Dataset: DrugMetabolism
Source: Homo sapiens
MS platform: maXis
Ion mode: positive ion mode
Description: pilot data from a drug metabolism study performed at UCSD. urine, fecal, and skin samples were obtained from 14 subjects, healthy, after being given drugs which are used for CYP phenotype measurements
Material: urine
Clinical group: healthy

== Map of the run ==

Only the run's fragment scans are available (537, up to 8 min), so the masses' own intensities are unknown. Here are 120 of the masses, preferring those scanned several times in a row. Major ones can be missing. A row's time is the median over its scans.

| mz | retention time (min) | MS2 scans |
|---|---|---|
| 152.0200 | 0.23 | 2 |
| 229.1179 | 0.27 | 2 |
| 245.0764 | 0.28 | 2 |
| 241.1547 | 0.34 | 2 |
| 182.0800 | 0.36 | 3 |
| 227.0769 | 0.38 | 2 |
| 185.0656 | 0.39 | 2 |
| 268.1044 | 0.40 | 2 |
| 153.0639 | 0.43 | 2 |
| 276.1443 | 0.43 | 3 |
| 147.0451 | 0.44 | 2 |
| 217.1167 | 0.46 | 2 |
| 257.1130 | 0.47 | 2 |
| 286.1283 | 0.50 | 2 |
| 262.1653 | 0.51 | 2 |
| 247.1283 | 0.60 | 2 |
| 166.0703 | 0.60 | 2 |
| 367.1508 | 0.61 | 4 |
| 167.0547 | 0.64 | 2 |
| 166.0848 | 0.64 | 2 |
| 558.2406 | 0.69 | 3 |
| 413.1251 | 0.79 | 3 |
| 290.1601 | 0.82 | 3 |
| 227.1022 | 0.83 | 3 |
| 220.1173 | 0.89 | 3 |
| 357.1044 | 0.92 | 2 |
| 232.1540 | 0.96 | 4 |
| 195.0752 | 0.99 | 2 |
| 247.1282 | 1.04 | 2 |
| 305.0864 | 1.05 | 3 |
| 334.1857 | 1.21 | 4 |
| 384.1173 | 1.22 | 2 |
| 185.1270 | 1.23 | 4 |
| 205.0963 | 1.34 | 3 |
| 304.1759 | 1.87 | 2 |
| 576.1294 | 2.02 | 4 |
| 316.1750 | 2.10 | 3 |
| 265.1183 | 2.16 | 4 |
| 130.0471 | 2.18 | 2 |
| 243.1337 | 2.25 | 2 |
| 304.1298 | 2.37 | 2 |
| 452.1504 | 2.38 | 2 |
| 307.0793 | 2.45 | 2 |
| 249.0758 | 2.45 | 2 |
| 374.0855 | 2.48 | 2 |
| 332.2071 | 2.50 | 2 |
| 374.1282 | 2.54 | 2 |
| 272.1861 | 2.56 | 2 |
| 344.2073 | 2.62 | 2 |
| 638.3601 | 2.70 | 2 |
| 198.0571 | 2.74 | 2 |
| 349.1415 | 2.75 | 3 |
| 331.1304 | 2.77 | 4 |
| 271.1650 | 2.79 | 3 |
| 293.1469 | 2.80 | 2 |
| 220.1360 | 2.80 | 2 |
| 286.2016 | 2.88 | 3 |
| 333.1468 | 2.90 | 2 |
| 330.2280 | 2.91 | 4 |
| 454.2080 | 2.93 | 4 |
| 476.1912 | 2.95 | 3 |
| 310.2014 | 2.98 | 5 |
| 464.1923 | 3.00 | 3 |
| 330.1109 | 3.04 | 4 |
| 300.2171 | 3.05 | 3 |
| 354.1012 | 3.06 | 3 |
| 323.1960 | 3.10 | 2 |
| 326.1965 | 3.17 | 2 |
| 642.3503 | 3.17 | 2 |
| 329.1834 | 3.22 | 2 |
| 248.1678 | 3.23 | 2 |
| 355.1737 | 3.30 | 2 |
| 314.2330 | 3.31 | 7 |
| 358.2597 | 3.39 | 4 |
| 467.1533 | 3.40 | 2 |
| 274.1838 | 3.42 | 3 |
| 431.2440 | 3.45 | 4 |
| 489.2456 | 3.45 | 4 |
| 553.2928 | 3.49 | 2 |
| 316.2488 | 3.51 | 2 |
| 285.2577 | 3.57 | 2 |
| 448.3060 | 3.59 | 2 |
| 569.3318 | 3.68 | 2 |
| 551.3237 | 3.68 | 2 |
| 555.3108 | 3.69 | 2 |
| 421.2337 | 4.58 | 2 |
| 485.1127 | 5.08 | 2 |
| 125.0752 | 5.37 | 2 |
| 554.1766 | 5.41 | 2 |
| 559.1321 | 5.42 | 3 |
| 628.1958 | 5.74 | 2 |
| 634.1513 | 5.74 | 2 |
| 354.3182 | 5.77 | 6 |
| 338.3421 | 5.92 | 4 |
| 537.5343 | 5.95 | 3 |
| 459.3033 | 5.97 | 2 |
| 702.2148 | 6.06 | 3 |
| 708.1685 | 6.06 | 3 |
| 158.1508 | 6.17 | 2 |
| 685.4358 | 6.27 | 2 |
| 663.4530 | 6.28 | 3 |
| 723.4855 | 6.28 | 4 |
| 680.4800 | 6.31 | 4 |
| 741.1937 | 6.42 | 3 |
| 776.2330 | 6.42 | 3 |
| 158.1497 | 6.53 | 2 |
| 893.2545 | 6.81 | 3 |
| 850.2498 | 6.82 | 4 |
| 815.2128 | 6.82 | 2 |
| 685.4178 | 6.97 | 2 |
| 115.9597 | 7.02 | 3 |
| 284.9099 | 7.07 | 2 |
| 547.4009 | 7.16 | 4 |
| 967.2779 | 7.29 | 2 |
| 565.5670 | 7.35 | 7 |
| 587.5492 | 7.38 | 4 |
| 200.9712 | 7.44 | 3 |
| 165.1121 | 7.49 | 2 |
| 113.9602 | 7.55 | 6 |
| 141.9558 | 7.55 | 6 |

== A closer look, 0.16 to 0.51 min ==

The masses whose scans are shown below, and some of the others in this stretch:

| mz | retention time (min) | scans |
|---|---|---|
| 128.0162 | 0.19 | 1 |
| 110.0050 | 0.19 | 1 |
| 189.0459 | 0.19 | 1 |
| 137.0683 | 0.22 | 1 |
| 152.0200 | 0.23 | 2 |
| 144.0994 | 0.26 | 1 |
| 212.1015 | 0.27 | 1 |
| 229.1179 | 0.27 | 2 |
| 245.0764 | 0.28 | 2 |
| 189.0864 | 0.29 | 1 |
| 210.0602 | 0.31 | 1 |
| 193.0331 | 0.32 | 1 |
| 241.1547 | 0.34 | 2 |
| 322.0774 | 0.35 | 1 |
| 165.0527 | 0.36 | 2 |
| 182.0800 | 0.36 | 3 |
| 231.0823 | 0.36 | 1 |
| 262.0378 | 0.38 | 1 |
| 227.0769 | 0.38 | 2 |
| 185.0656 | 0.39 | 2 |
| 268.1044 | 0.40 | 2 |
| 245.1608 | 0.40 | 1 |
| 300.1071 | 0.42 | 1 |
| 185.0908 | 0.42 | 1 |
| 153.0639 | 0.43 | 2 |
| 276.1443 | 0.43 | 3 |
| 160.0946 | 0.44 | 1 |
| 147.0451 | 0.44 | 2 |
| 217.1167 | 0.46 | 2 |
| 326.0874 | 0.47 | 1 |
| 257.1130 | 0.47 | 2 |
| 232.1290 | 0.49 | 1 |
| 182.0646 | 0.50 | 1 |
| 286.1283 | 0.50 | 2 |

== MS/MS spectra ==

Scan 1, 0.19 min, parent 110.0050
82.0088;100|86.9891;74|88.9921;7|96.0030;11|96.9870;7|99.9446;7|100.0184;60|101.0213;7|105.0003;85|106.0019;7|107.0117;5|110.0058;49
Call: Ion formula probably C5H4NS+. Another ion of the same compound would help confirm this. Much of the strong signal is not assigned to this ion.

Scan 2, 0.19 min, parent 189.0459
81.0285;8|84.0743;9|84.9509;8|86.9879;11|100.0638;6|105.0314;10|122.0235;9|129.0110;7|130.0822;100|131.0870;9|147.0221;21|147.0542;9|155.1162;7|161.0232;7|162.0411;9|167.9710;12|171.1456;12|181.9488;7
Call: Reads as magnesium adduct ion (MgC3H9N4O4+). This scan alone may not settle the call.

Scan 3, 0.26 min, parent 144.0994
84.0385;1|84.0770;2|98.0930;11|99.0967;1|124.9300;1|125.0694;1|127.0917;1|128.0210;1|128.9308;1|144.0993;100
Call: Neutral losses: CH2O2 to 98.0930, C2H4O2 to 84.0770. No formula scored well. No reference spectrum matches.

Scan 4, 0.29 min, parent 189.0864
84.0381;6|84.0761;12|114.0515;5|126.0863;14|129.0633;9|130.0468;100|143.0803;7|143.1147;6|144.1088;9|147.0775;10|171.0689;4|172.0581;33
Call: The ion is C7H13N2O4+. This scan alone may not settle the call.

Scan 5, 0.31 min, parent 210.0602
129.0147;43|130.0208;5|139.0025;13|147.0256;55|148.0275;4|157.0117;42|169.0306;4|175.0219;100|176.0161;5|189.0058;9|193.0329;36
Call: The ion is C6H12NO7+. Another ion of the same compound would help confirm this.
Assigned peaks:
193.0329 C6H9O7+ (NH3 lost)
175.0219 C6H7O6+ (H2O + NH3 lost)
157.0117 C6H5O5+ (2 H2O + NH3 lost)

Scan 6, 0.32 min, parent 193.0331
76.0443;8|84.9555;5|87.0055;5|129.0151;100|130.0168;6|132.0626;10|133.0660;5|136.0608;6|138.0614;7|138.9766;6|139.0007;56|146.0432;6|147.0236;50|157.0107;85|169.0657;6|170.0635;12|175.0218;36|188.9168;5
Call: The ion is C6H9O7+. This scan alone may not settle the call.

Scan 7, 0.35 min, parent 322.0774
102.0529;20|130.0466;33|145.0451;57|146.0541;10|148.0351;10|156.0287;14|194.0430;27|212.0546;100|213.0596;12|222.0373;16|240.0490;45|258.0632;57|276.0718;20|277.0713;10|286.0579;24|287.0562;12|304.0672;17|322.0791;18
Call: C11H16NO10+; most likely C11H15NO10 as [M+H]+. No structure assigned.
Assigned peaks:
322.0791 C11H16NO10+ precursor
304.0672 C11H14NO9+ (H2O lost)
276.0718 C10H14NO8+ (CH2O2 lost)
240.0490 C10H10NO6+
222.0373 C10H8NO5+
212.0546 C9H10NO5+
194.0430 C9H8NO4+
156.0287 C6H6NO4+
102.0529 C4H8NO2+
Structure candidates for C11H15NO10 [M+H]+, most likely first:
O=C(O)CCC(NC(=O)CC(O)(CC(=O)O)C(=O)O)C(=O)O 0.14
O=C(O)CCC(NC(CC(C(=O)O)C(=O)O)C(=O)O)C(=O)O (in silico) 0.05
something else 0.81

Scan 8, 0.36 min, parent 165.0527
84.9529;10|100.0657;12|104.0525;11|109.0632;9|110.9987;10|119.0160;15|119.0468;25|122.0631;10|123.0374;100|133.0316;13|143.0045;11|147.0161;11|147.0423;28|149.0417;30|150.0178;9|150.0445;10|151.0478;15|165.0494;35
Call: Ion formula probably C9H9O3+. This scan alone may not settle the call. Much of the strong signal is not assigned to this ion.

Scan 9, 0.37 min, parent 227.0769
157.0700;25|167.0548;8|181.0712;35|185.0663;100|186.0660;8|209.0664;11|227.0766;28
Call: Likely 5-Acetylamino-6-formylamino-3-methyluracil, CC(=O)Nc1c(NC=O)[nH]c(=O)n(C)c1=O (C8H10N4O4, [M+H]+).
Assigned peaks:
227.0766 C8H11N4O4+ precursor
209.0664 C8H9N4O3+ (H2O lost)
185.0663 C6H9N4O3+ (C2H2O lost)
181.0712 C7H9N4O2+ (CH2O2 lost)
167.0548 C6H7N4O2+ (C2H4O2 lost)
157.0700 C5H9N4O2+ (C3H2O2 lost)
Structure candidates for C8H10N4O4 [M+H]+, most likely first:
5-Acetylamino-6-formylamino-3-methyluracil, CC(=O)Nc1c(NC=O)[nH]c(=O)n(C)c1=O 0.79
something else 0.21

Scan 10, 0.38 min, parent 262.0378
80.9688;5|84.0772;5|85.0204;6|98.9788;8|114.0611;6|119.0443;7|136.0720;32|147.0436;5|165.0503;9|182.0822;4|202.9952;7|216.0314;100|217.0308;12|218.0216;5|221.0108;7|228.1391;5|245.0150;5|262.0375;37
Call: C9H12NO6S+; most likely C9H11NO6S as [M+H]+. No structure assigned. Likely class: Carboxylic acids and derivatives. This scan alone may not settle the call.
Assigned peaks:
262.0375 C9H12NO6S+ precursor
221.0108 C7H9O6S+ (C2H3N lost)
216.0314 C8H10NO4S+ (CH2O2 lost)
182.0822 C9H12NO3+ (SO3 lost)
Structure candidates for C9H11NO6S [M+H]+, most likely first:
tyrosine O-sulfate, NC(Cc1ccc(OS(=O)(=O)O)cc1)C(=O)O 0.35
2-amino-3-(2-sulfooxyphenyl)propanoic acid, NC(Cc1ccccc1OS(=O)(=O)O)C(=O)O 0.09
N-sulfotyrosine, O=C(O)C(Cc1ccc(O)cc1)NS(=O)(=O)O 0.03
something else 0.53

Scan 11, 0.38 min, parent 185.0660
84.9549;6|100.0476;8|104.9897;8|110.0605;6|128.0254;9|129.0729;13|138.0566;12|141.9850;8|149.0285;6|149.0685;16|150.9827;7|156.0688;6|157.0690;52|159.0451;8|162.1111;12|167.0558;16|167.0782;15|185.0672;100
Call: The ion is C6H9N4O3+. This scan alone may not settle the call.

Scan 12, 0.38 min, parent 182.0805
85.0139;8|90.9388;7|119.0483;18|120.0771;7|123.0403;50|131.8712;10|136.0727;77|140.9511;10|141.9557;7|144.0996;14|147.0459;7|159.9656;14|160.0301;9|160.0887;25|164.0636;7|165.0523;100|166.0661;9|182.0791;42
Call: The ion is C9H12NO3+. This scan alone may not settle the call.

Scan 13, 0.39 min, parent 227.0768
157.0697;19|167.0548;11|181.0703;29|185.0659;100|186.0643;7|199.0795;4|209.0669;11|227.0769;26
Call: Likely 5-Acetylamino-6-formylamino-3-methyluracil, CC(=O)Nc1c(NC=O)[nH]c(=O)n(C)c1=O (C8H10N4O4, [M+H]+).
Assigned peaks:
227.0769 C8H11N4O4+ precursor
209.0669 C8H9N4O3+ (H2O lost)
199.0795 C7H11N4O3+ (CO lost)
185.0659 C6H9N4O3+ (C2H2O lost)
181.0703 C7H9N4O2+ (CH2O2 lost)
167.0548 C6H7N4O2+ (C2H4O2 lost)
157.0697 C5H9N4O2+ (C3H2O2 lost)
Structure candidates for C8H10N4O4 [M+H]+, most likely first:
5-Acetylamino-6-formylamino-3-methyluracil, CC(=O)Nc1c(NC=O)[nH]c(=O)n(C)c1=O 0.79
something else 0.21

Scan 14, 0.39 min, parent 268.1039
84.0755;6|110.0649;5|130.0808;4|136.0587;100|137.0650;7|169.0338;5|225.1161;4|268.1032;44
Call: Tentatively Adenosine, Nc1ncnc2c1ncn2C1OC(CO)C(O)C1O or a related isomer (C10H13N5O4, [M+H]+). This scan alone may not settle the call.
Assigned peaks:
268.1032 C10H14N5O4+ precursor
169.0338 C5H5N4O3+ (C5H9NO lost)
136.0587 C4H10NO4+
Structure candidates for C10H13N5O4 [M+H]+, most likely first:
Adenosine, Nc1ncnc2c1ncn2C1OC(CO)C(O)C1O 0.30
something else 0.70

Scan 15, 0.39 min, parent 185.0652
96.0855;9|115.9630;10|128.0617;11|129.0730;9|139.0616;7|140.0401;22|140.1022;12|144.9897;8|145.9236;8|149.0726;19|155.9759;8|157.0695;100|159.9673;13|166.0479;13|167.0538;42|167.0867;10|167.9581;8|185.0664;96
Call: The ion is C6H9N4O3+. This scan alone may not settle the call.

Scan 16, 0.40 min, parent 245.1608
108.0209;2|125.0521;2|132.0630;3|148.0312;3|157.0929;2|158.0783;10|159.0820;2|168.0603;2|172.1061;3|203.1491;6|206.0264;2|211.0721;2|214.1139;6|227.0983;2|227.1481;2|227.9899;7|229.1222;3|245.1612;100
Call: Neutral losses: H2O to 227.1481, C2H2O to 203.1491. No formula scored well. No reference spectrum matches.

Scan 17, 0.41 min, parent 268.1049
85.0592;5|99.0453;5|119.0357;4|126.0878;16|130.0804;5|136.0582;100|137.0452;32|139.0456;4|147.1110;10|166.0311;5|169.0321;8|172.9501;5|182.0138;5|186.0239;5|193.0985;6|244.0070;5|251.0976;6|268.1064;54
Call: Tentatively Adenosine, Nc1ncnc2c1ncn2C1OC(CO)C(O)C1O or a related isomer (C10H13N5O4, [M+H]+).
Assigned peaks:
137.0452 C5H5N4O+
119.0357 C5H3N4+
99.0453 C5H7O2+
Structure candidates for C10H13N5O4 [M+H]+, most likely first:
Adenosine, Nc1ncnc2c1ncn2C1OC(CO)C(O)C1O 0.26
2-(6-aminopurin-9-yl)-5-methoxyoxolane-3,4-diol, COC1OC(n2cnc3c(N)ncnc32)C(O)C1O 0.06
something else 0.68

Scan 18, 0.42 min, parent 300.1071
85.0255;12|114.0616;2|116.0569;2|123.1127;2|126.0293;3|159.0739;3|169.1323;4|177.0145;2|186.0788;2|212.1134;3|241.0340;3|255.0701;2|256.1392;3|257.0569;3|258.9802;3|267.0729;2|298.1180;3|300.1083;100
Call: Ion formula probably C13H18NO7+. This scan alone may not settle the call.

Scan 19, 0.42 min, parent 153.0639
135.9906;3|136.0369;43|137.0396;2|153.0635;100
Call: Ion formula probably C5H10N2NaO2+. This scan alone may not settle the call.
Assigned peaks:
153.0635 C5H10N2NaO2+ precursor
136.0369 C5H7NNaO2+ (NH3 lost)

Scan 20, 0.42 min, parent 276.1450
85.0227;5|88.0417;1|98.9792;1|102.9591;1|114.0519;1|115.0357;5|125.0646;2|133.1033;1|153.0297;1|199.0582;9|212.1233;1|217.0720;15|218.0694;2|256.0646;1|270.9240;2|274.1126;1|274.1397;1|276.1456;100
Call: Ion formula probably C12H22NO6+. Likely class: Fatty Acyls.
Assigned peaks:
217.0720 C9H13O6+ (C3H9N lost)
199.0582 C9H11O5+

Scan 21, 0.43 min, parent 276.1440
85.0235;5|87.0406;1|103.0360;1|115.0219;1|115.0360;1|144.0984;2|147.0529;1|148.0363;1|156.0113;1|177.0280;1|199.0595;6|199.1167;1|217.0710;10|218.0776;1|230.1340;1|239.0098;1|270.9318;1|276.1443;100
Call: Ion formula probably C12H22NO6+.
Assigned peaks:
276.1443 C12H22NO6+ precursor
217.0710 C9H13O6+ (C3H9N lost)
199.0595 C9H11O5+

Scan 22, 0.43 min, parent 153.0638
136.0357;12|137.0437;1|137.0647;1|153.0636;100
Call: Ion formula probably C5H10N2NaO2+. This scan alone may not settle the call.
Assigned peaks:
153.0636 C5H10N2NaO2+ precursor
136.0357 C5H7NNaO2+ (NH3 lost)

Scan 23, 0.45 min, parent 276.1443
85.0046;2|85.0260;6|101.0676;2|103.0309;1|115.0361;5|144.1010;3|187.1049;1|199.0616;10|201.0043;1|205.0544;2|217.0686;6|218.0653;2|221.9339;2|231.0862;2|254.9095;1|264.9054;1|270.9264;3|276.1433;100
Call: Ion formula probably C12H22NO6+.

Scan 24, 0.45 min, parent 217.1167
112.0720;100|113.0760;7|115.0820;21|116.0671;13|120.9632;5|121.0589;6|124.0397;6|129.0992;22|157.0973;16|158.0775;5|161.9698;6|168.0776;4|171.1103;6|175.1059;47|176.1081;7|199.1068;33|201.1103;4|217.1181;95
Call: Likely 2,5-Bis(acetylamino)pentanoic acid, CC(=O)NCCCC(NC(C)=O)C(=O)O (C9H16N2O4, [M+H]+).

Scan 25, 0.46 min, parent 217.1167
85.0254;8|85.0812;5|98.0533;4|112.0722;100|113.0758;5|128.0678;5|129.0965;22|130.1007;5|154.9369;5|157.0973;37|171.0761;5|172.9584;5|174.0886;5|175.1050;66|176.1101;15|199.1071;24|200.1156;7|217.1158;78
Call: The ion is C9H17N2O4+. This scan alone may not settle the call.

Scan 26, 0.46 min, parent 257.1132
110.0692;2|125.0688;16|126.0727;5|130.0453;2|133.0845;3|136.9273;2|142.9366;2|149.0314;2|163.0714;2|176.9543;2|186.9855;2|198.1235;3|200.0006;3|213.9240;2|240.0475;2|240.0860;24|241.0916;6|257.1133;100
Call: Ion formula probably C11H17N2O5+. This scan alone may not settle the call.
Assigned peaks:
257.1133 C11H17N2O5+ precursor
240.0860 C11H14NO5+ (NH3 lost)
163.0714 C5H11N2O4+ (C6H6O lost)
133.0845 C6H13O3+
125.0688 C6H9N2O+
Structure candidates for C11H16N2O5 [M+H]+, most likely first:
1-(beta-Ribofuranosyl)-1,4-dihydronicotinamide, NC(=O)C1=CN(C2OC(CO)C(O)C2O)C=CC1 0.26
C=C1NC(=O)C(C)=CN1C1OC(CO)C(O)C1O 0.05
Cc1cn(C2OC(CO)C(O)C2O)c(=O)nc1C 0.04
something else 0.65

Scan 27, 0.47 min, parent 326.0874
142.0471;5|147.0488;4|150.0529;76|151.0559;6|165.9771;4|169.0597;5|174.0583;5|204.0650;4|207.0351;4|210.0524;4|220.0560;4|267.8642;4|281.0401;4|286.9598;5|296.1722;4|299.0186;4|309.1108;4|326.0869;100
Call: C14H16NO8+; most likely C14H15NO8 as [M+H]+. No structure assigned. This scan alone may not settle the call.
Assigned peaks:
326.0869 C14H16NO8+ precursor
210.0524 C13H8NO2+
204.0650 C11H10NO3+
150.0529 C8H8NO2+

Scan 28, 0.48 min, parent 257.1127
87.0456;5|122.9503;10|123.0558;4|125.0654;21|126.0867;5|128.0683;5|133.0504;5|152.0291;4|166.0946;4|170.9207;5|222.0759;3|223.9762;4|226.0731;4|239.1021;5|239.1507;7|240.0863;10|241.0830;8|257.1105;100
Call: Ion formula probably C11H17N2O5+. This scan alone may not settle the call.

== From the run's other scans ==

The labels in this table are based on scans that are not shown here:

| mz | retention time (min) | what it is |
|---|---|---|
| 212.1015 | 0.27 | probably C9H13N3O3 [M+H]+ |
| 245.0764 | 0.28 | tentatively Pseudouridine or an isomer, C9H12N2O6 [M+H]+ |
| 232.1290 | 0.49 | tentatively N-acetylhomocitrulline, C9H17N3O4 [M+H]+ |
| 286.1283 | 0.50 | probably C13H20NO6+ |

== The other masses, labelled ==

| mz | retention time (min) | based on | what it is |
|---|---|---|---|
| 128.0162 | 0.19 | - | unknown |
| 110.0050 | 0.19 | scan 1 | tentatively C5H4NS+ (the spectrum may be mixed) |
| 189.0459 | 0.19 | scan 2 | probably a magnesium adduct ion |
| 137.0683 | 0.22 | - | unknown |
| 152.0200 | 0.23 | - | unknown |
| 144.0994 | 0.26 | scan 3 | unknown |
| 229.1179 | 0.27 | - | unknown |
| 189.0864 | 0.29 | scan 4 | probably C7H13N2O4+ |
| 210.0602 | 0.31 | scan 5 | probably C6H12NO7+ |
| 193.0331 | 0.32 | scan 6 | probably C6H9O7+ |
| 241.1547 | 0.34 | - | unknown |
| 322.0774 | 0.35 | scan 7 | probably C11H15NO10 [M+H]+ |
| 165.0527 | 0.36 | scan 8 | tentatively C9H9O3+ (the spectrum may be mixed) |
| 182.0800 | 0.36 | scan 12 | probably C9H12NO3+ |
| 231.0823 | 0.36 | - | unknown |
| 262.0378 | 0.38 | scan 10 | probably C9H11NO6S [M+H]+ |
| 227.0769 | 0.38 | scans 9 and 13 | likely 5-Acetylamino-6-formylamino-3-methyluracil, C8H10N4O4 [M+H]+ |
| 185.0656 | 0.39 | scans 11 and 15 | probably C6H9N4O3+ |
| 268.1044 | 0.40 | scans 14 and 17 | tentatively Adenosine or an isomer, C10H13N5O4 [M+H]+ |
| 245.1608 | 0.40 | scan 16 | unknown |
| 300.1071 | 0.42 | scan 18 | tentatively C13H18NO7+ |
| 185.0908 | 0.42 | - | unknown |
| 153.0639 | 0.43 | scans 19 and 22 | tentatively C5H10N2NaO2+ |
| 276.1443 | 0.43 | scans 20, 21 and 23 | tentatively C12H22NO6+ |
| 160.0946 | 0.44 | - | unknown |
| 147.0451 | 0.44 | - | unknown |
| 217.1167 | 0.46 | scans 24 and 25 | likely 2,5-Bis(acetylamino)pentanoic acid, C9H16N2O4 [M+H]+ |
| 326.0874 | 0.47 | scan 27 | probably C14H15NO8 [M+H]+ |
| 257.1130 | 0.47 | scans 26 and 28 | tentatively C11H17N2O5+ |
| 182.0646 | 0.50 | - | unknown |